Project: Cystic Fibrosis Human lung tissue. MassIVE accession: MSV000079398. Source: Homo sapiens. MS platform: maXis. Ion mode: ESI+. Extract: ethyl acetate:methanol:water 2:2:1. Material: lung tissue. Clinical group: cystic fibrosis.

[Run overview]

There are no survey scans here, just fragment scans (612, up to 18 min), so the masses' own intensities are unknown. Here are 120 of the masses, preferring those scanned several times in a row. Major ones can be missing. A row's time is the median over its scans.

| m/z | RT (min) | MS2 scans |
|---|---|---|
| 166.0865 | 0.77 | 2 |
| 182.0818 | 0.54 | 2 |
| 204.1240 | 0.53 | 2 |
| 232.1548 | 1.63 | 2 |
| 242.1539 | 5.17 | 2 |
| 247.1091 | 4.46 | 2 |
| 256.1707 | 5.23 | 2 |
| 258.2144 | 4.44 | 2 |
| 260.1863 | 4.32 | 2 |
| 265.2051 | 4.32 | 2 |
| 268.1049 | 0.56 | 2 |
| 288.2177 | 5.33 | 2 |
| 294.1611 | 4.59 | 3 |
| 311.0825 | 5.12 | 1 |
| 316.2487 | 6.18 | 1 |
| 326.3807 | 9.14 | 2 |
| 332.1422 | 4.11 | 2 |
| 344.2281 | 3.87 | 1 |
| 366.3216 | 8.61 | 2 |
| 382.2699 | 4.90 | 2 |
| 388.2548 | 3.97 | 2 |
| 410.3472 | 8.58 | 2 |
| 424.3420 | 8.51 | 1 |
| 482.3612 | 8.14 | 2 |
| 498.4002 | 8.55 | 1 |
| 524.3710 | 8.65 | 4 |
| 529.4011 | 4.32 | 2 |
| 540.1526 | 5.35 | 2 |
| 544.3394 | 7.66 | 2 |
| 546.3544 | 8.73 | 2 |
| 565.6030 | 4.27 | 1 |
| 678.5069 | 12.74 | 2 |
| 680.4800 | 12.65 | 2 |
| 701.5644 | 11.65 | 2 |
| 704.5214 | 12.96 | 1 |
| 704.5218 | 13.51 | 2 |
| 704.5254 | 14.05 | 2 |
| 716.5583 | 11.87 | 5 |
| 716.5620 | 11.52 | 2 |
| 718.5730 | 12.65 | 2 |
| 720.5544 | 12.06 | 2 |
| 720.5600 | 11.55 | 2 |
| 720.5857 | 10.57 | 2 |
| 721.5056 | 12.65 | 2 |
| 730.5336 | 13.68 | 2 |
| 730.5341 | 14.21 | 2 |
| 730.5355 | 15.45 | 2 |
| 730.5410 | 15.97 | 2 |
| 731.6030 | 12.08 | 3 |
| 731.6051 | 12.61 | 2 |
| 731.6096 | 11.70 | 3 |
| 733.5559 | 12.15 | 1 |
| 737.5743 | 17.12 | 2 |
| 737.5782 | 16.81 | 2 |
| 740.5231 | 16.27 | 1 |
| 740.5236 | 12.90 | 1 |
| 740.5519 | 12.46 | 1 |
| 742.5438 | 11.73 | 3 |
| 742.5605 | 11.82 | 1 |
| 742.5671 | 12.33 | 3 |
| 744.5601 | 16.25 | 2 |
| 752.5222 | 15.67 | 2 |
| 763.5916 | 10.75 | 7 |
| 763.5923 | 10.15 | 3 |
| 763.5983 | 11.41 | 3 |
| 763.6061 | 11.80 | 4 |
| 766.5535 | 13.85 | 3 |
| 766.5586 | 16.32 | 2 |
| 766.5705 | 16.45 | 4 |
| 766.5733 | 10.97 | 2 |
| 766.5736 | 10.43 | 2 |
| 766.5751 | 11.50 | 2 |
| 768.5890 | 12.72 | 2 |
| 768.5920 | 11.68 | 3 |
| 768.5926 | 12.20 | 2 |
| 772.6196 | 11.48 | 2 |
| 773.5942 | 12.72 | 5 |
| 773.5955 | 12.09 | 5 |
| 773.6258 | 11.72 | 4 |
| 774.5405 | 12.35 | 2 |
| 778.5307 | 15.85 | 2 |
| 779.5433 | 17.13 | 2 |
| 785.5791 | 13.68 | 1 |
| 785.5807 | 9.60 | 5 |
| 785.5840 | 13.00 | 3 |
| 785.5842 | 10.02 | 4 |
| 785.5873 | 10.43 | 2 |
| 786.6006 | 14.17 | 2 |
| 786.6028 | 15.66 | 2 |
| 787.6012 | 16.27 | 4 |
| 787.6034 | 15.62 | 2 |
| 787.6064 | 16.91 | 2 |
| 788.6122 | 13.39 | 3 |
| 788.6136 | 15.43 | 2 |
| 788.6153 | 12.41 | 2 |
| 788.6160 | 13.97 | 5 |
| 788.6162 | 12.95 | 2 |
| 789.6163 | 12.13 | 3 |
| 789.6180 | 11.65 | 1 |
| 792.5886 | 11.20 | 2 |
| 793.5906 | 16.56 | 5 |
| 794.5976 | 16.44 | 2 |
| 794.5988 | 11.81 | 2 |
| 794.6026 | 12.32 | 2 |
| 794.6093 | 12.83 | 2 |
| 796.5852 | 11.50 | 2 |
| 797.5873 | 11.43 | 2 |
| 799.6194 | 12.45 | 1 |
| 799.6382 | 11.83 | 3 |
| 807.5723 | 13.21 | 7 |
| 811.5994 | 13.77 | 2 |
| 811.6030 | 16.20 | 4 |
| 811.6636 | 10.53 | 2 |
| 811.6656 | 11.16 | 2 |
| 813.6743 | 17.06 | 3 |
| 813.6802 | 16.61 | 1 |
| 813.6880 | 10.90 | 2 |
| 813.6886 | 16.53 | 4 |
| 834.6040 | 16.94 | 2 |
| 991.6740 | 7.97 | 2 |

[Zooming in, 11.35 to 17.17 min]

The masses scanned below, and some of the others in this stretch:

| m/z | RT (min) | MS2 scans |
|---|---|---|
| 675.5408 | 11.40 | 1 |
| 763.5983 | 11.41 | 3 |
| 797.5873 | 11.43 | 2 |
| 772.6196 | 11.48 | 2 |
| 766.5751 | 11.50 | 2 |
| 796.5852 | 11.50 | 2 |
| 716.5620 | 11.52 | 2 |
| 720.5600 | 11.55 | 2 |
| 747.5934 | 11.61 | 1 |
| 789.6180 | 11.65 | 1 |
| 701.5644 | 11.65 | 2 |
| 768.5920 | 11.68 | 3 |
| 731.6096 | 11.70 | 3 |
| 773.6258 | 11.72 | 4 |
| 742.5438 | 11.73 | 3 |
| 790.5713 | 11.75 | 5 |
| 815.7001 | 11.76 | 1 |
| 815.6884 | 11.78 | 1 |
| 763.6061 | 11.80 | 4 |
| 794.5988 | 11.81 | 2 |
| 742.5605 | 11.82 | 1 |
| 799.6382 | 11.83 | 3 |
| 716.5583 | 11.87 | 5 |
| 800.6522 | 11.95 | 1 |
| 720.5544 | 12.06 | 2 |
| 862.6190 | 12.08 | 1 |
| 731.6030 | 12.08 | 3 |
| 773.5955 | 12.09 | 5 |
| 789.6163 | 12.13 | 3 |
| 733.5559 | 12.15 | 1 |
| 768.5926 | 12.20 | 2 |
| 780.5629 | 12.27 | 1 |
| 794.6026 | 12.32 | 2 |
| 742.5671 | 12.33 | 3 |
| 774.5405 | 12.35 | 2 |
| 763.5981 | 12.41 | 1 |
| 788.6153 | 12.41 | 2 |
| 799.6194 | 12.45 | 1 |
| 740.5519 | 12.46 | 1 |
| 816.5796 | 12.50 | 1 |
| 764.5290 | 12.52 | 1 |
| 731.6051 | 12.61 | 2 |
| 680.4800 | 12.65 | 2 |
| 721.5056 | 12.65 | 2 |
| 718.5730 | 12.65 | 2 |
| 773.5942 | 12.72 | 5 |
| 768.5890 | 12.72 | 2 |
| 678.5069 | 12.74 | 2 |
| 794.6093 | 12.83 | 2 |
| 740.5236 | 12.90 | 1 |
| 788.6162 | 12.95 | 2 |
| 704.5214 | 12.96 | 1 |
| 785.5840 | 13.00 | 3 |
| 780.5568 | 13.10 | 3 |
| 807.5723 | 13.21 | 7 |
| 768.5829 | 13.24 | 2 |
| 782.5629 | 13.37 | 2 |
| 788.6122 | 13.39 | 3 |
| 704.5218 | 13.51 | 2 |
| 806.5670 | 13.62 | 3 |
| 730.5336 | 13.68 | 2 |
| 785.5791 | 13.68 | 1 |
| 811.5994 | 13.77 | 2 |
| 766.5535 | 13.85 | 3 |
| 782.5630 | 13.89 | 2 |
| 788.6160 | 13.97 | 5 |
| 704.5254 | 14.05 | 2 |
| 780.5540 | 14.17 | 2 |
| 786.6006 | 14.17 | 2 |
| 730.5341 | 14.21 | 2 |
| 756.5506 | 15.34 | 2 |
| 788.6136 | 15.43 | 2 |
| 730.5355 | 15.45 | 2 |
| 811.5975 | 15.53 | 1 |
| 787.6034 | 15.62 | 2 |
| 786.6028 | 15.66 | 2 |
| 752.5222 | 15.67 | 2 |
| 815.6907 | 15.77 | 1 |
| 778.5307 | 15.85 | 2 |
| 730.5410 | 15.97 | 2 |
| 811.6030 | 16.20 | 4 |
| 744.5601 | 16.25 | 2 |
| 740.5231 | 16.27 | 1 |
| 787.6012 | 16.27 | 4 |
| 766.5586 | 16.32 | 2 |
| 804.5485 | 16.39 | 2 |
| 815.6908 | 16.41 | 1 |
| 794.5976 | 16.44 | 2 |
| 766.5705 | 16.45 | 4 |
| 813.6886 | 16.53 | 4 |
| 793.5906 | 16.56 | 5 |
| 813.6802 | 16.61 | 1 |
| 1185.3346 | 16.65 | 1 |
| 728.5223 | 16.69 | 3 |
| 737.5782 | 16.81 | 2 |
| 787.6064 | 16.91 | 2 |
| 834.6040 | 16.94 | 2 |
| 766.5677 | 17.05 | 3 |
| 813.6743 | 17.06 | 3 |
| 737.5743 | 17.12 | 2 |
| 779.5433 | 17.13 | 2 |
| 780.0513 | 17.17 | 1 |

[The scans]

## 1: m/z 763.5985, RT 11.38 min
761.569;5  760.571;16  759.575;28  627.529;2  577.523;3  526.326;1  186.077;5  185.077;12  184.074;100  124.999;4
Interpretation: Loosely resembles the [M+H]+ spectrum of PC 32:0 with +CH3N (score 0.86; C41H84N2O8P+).

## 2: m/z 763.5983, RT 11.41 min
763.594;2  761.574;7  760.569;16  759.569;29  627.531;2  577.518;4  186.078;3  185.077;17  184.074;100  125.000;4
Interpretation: Best ion formula, uncertain: C41H84N2O8P+. This ion alone may not settle the call.

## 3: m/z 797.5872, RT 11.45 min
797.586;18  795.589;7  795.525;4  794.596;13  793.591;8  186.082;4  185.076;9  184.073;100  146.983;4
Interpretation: Best ion formula, uncertain: C45H83NO8P+.

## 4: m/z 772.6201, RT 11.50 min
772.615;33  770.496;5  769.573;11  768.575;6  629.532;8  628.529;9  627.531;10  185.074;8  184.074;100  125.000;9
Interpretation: Lipid: PC O-36:2 (C44H86NO7P, [M+H]+).

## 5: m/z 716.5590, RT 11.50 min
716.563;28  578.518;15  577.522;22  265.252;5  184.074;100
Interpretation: C40H79NO7P+; most likely C40H78NO7P as [M+H]+. No structure assigned. Likely class: Glycerophospholipids.
Fragment ions:
  716.563 precursor
  578.518 C36H68NO4+ (C4H11O3P lost)
  577.522 C37H69O4+ (C3H10NO3P lost)
  265.252 C18H33O+

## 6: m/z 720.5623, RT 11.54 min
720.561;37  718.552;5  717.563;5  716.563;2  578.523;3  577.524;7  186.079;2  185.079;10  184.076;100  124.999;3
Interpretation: Likely the lipid PC 31:0 (C39H78NO8P, [M+H]+). A better scan would help confirm this.
Fragment ions:
  720.561 precursor
  577.524 C37H69O4+

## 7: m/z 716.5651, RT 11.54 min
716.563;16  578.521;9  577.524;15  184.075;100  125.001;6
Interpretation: A weak lead: PC O-32:2, C40H79NO7P, [M]+.
Fragment ions:
  716.563 precursor
  577.524 C37H69O4+ (C3H10NO3P lost)

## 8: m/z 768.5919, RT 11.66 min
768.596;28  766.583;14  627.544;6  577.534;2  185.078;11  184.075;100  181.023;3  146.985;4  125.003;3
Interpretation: Likely the lipid PC O-36:4 (C44H82NO7P, [M+H]+). A better scan would help confirm this.
Fragment ions:
  768.596 precursor
  627.544 C38H76O4P+ (C6H7NO3 lost)

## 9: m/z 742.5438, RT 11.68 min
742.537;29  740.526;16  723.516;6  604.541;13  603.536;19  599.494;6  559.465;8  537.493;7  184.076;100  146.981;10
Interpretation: Best ion formula, uncertain: C41H77NO8P+.
Fragment ions:
  742.537 precursor
  603.536 C39H71O4+ (C2H6NO4P lost)
  537.493 C34H65O4+

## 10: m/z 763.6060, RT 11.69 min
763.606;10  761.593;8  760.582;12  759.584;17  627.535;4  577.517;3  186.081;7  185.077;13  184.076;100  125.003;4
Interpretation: A weak lead: PC 34:0, C42H84NO8P, [M+H]+. What was isolated is the M+1 isotope of that ion.

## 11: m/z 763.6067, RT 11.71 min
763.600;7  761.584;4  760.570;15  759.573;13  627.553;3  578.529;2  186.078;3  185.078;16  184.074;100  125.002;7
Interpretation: A weak lead: PC 34:0, C42H84NO8P, [M+H]+. What was isolated is the M+1 isotope of that ion.

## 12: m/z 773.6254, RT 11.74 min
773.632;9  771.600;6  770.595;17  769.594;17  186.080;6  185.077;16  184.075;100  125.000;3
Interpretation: A weak lead: PC O-36:2, C44H86NO7P, [M+H]+. What was isolated is the M+1 isotope of that ion.

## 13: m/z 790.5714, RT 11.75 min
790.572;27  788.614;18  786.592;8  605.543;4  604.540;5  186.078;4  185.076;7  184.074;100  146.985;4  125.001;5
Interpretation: Appears at about the same time as scan 8, and the two masses fit one molecule, C44H82NO7P, as [M+H]+ there and [M+Na]+ here. Going by this scan only: C42H81NO10P+; most likely C42H80NO10P as [M+H]+. No structure assigned.
Fragment ions:
  604.540 C35H75NO4P+ (C7H6O6 lost)
  146.985 C4H4O4P+

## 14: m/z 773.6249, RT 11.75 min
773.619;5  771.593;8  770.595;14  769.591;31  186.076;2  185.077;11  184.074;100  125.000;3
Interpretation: A weak lead: PC O-36:2, C44H86NO7P, [M+H]+. What was isolated is the M+1 isotope of that ion.

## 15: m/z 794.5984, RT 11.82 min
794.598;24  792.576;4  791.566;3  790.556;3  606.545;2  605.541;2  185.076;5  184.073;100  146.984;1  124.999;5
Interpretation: Best ion formula, uncertain: C46H85NO7P+. Likely class: Glycerophospholipids.

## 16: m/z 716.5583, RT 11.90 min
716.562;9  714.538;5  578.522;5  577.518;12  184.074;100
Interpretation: C40H79NO7P+; most likely C40H78NO7P as [M+H]+. No structure assigned. Likely class: Glycerophospholipids.

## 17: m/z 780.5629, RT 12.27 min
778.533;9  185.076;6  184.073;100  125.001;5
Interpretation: C44H79NO8P+; most likely C44H78NO8P as [M+H]+. No structure assigned. Likely class: Glycerophospholipids.

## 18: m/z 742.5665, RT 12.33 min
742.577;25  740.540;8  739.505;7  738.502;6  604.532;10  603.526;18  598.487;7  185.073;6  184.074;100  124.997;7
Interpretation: Best ion formula, uncertain: C42H81NO7P+. A better scan would help confirm this.
Fragment ions:
  742.577 precursor
  604.532 C38H70NO4+ (C4H11O3P lost)

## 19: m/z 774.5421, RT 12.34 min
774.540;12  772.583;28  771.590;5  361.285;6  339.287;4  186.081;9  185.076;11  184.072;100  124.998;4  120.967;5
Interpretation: Best ion formula, uncertain: C45H77NO7P+. Likely class: Glycerophospholipids.
Fragment ions:
  774.540 precursor
  361.285 C20H42O3P+
  339.287 C21H39O3+

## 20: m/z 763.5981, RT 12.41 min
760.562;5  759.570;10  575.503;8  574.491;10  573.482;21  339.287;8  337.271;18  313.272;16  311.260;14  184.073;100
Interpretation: A weak lead: PC 33:1, C41H80NO8P, [M+NH4]+.
Fragment ions:
  339.287 C21H39O3+
  313.272 C19H37O3+

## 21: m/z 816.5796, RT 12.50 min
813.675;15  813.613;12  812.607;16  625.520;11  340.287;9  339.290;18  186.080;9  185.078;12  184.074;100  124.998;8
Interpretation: Likely the lipid PC 36:3;O2 (C44H82NO10P, [M+H]+). A better scan would help confirm this.
Fragment ions:
  340.287 C20H38NO3+
  339.290 C21H39O3+

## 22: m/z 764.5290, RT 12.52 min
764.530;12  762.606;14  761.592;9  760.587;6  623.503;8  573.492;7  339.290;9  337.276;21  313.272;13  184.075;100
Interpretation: Best ion formula, uncertain: C43H75NO8P+. Likely class: Glycerophospholipids.
Fragment ions:
  764.530 precursor
  623.503 C41H67O4+ (C2H8NO4P lost)
  573.492 C37H65O4+ (C6H10NO4P lost)
  339.290 C21H39O3+
  313.272 C19H37O3+

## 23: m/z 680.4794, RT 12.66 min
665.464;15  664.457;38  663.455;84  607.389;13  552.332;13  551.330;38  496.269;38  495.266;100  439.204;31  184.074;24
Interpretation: Best ion formula, uncertain: C42H67NO4P+. Likely class: Organic phosphoric acids and derivatives.
Fragment ions:
  663.455 C42H64O4P+ (NH3 lost)
  607.389 C38H56O4P+ (C4H11N lost)
  551.330 C34H48O4P+ (C8H19N lost)
  495.266 C30H40O4P+ (C12H27N lost)
  439.204 C26H32O4P+

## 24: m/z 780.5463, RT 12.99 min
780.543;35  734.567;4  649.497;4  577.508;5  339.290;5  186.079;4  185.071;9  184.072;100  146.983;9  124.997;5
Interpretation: C44H79NO8P+; most likely C44H78NO8P as [M+H]+. No structure assigned. Likely class: Glycerophospholipids. A better scan would help confirm this.
Fragment ions:
  339.290 C21H39O3+
  146.983 C4H4O4P+

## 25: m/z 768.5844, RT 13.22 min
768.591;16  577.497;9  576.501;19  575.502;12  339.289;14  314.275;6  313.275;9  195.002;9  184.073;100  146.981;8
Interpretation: Best ion formula, uncertain: C44H83NO7P+. A better scan would help confirm this.
Fragment ions:
  768.591 precursor
  576.501 C36H66NO4+ (C8H17O3P lost)
  339.289 C21H39O3+
  313.275 C19H37O3+

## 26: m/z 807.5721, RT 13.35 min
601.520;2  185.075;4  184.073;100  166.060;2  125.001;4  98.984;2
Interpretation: Likely the lipid PC 38:6 (C46H80NO8P, [M+H]+). What was isolated is the M+1 isotope of that ion.

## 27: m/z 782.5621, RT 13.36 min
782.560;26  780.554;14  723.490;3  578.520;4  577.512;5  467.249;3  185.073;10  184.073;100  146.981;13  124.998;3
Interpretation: Best ion formula, uncertain: C42H82NNaO8P+. This ion alone may not settle the call.
Fragment ions:
  146.981 C2H5NaO4P+

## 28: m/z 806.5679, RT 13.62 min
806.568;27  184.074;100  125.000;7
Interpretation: Lipid PC 38:6 (C46H80NO8P, [M+H]+); chains and positions are not fixed.

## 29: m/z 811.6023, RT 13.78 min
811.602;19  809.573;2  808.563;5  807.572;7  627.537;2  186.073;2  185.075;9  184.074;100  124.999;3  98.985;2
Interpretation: Likely the lipid PC 38:4 (C46H84NO8P, [M+H]+). What was isolated is the M+1 isotope of that ion.

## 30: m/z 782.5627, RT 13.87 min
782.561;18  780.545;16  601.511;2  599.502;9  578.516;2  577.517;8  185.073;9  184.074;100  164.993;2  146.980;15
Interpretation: Best ion formula, uncertain: C42H82NNaO8P+. This ion alone may not settle the call.

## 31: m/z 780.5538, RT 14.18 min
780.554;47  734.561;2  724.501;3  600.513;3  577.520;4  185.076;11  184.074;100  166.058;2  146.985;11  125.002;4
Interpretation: C44H79NO8P+; most likely C44H78NO8P as [M+H]+. No structure assigned. A better scan would help confirm this.
Fragment ions:
  780.554 precursor
  146.985 C4H4O4P+

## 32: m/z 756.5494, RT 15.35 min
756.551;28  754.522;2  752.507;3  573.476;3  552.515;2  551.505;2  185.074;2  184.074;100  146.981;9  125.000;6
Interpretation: C42H79NO8P+; most likely C42H78NO8P as [M+H]+. No structure assigned. A better scan would help confirm this.

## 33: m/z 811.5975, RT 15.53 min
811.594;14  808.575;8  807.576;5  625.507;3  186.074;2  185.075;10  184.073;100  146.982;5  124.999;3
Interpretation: Best ion formula, uncertain: C45H84N2O8P+.

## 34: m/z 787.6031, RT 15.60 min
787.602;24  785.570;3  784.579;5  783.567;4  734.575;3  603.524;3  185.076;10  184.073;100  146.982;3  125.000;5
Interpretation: Best ion formula, uncertain: C44H85NO8P+. What was isolated is the M+1 isotope of that ion.

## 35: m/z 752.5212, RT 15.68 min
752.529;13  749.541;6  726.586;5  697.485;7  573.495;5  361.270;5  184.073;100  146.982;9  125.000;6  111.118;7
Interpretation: Best ion formula, uncertain: C42H75NO8P+. A better scan would help confirm this.
Fragment ions:
  752.529 precursor
  697.485 C39H70O8P+ (C3H5N lost)
  361.270 C23H37O3+
  111.118 C8H15+

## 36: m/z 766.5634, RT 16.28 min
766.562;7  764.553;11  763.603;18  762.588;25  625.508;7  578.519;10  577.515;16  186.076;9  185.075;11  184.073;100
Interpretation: C40H81NO10P+; most likely C40H80NO10P as [M+H]+. No structure assigned. Likely class: Glycerophospholipids. A better scan would help confirm this.
Fragment ions:
  766.562 precursor
  625.508 C37H69O7+

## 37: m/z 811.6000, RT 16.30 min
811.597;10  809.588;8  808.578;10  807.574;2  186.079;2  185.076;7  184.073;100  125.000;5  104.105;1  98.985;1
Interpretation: A weak lead: PC 38:4, C46H84NO8P, [M+H]+. What was isolated is the M+1 isotope of that ion.

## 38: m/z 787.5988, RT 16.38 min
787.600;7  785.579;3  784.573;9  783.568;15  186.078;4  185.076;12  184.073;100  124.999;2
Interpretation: C43H84N2O8P+; most likely C43H80NO8P as [M+NH4]+. No structure assigned. A better scan would help confirm this.

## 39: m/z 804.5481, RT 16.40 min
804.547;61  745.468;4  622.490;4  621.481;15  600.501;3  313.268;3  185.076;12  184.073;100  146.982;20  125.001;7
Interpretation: Likely the lipid PC 38:7 (C46H78NO8P, [M+H]+). A better scan would help confirm this.

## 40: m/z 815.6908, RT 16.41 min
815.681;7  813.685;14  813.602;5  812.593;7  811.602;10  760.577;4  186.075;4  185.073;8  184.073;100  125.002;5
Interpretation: Best ion formula, uncertain: C47H94N2O6P+. What was isolated is the M+2 isotope of that ion.

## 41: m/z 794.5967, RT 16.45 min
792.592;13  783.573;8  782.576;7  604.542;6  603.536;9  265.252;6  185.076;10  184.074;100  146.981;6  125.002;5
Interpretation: A weak lead: PC O-38:6, C46H82NO7P, [M+H]+. What was isolated is the M+2 isotope of that ion.

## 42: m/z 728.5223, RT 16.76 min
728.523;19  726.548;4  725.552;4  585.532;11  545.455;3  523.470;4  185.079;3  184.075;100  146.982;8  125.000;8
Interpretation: C40H75NO8P+; most likely C40H74NO8P as [M+H]+. No structure assigned. Likely class: Glycerophospholipids.

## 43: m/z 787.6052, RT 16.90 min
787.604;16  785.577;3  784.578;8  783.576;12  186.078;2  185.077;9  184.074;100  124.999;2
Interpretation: Best ion formula, uncertain: C44H85NO8P+. What was isolated is the M+1 isotope of that ion.

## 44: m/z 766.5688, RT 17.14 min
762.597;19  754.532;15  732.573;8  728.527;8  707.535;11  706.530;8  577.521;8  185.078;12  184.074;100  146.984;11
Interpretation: Best ion formula, uncertain: C44H81NO7P+. A better scan would help confirm this.
Fragment ions:
  707.535 C42H76O6P+ (C2H5NO lost)
  577.521 C37H69O4+ (C7H12NO3P lost)
  146.984 C4H4O4P+

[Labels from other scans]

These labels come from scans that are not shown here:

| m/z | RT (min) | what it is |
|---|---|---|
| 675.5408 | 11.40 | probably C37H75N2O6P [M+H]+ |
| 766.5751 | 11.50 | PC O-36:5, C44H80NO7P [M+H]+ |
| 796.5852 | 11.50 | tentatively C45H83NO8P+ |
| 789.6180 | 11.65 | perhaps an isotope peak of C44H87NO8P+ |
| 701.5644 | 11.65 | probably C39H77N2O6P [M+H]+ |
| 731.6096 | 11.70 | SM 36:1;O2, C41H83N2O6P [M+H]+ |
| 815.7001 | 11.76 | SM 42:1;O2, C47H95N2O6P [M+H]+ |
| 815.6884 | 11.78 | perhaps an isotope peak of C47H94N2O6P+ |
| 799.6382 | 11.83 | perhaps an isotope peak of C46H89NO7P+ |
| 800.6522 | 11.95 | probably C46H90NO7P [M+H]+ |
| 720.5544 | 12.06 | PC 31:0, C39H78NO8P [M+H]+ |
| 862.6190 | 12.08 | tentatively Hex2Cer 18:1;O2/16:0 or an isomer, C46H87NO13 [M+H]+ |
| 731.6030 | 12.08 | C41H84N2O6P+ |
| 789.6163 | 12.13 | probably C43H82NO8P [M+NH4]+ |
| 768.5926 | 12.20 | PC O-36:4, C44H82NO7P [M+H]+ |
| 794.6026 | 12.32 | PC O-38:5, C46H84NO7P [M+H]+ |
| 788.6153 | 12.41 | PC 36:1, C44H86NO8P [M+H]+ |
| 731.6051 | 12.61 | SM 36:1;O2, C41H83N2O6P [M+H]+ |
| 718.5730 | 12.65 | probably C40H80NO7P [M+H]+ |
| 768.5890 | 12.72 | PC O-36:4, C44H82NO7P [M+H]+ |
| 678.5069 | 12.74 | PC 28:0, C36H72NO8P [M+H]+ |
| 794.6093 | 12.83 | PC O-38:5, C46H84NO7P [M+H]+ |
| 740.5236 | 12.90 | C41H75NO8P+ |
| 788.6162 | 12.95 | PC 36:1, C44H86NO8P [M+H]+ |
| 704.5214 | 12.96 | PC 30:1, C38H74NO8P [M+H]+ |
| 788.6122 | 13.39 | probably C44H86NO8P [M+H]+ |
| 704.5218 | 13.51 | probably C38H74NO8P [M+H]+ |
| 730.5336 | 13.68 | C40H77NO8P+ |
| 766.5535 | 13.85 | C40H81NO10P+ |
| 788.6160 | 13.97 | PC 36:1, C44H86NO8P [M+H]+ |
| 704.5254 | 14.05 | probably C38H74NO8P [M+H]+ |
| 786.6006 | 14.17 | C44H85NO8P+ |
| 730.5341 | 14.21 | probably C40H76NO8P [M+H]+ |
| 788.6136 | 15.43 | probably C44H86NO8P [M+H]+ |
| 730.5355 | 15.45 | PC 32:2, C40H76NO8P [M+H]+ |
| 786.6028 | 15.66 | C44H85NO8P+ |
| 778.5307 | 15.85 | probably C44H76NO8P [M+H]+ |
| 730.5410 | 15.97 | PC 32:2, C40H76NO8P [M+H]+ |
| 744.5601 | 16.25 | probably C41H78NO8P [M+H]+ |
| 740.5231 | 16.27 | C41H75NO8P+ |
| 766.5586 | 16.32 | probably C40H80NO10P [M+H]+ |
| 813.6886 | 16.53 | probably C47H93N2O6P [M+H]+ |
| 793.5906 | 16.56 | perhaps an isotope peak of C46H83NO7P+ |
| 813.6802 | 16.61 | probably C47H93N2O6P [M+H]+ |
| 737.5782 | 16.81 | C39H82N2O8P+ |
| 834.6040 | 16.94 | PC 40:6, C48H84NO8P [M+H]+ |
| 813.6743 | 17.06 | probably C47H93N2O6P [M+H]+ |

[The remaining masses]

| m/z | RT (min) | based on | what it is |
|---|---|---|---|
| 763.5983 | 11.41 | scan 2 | tentatively C41H84N2O8P+ |
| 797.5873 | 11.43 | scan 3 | perhaps an isotope peak of C45H83NO8P+ |
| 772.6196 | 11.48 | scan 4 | PC O-36:2, C44H86NO7P [M+H]+ |
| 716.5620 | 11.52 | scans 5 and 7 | tentatively PC O-32:2, C40H79NO7P [M]+ |
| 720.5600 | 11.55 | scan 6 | likely PC 31:0, C39H78NO8P [M+H]+ |
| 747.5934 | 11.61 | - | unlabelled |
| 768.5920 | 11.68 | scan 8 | likely PC O-36:4, C44H82NO7P [M+H]+ |
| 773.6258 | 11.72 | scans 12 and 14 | perhaps an isotope peak of C44H87NO7P+ |
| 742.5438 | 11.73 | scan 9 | tentatively C41H77NO8P+ |
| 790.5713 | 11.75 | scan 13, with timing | probably C42H80NO10P [M+H]+, though it may just be [M+Na]+ of the molecule that gives 768.5920 (likely PC O-36:4) |
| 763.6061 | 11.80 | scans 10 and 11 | perhaps an isotope peak of C42H85NO8P+ |
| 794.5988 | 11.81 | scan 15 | tentatively C46H85NO7P+ |
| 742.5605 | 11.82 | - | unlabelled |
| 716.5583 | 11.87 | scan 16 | probably C40H78NO7P [M+H]+ |
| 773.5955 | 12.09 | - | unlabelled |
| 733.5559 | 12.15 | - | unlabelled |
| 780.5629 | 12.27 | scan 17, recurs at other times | probably C44H78NO8P [M+H]+ (perhaps background, or a peak's tail) |
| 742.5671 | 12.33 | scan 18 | tentatively C42H81NO7P+ |
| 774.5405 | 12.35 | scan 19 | tentatively C45H77NO7P+ |
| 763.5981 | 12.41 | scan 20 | tentatively PC 33:1, C41H80NO8P [M+NH4]+ |
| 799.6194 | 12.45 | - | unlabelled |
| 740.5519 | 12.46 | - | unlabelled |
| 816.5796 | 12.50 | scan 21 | likely PC 36:3;O2, C44H82NO10P [M+H]+ |
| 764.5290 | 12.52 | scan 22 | tentatively C43H75NO8P+ |
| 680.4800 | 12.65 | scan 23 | tentatively C42H67NO4P+ |
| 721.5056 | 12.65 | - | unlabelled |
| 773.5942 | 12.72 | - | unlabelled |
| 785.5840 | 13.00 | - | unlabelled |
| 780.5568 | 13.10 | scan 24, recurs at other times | probably C44H78NO8P [M+H]+ (perhaps background, or a peak's tail) |
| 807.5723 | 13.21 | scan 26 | perhaps an isotope peak of C46H81NO8P+ |
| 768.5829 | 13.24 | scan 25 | tentatively C44H83NO7P+ |
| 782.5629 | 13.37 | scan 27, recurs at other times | tentatively C42H82NNaO8P+ (perhaps background, or a peak's tail) |
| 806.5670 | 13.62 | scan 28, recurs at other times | PC 38:6, C46H80NO8P [M+H]+ (perhaps background, or a peak's tail) |
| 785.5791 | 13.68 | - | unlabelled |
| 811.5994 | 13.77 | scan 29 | perhaps an isotope peak of C46H85NO8P+ |
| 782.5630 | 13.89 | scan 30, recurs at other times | tentatively C42H82NNaO8P+ (perhaps background, or a peak's tail) |
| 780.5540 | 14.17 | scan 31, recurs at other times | probably C44H78NO8P [M+H]+ (perhaps background, or a peak's tail) |
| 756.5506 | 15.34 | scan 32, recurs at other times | probably C42H78NO8P [M+H]+ (perhaps background, or a peak's tail) |
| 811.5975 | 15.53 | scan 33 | tentatively C45H84N2O8P+ |
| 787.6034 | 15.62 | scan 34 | perhaps an isotope peak of C44H85NO8P+ |
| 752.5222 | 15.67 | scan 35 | tentatively C42H75NO8P+ |
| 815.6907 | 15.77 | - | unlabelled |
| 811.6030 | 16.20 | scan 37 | perhaps an isotope peak of C46H85NO8P+ |
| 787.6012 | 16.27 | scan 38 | probably C43H80NO8P [M+NH4]+ |
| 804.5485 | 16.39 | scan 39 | likely PC 38:7, C46H78NO8P [M+H]+ |
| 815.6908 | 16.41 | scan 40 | perhaps an isotope peak of C47H94N2O6P+ |
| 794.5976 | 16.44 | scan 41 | perhaps an isotope peak of C46H83NO7P+ |
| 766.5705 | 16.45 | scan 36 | probably C40H80NO10P [M+H]+ |
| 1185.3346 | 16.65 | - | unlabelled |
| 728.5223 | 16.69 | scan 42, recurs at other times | probably C40H74NO8P [M+H]+ (perhaps background, or a peak's tail) |
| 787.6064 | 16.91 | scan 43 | perhaps an isotope peak of C44H85NO8P+ |
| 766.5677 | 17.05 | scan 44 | tentatively C44H81NO7P+ |
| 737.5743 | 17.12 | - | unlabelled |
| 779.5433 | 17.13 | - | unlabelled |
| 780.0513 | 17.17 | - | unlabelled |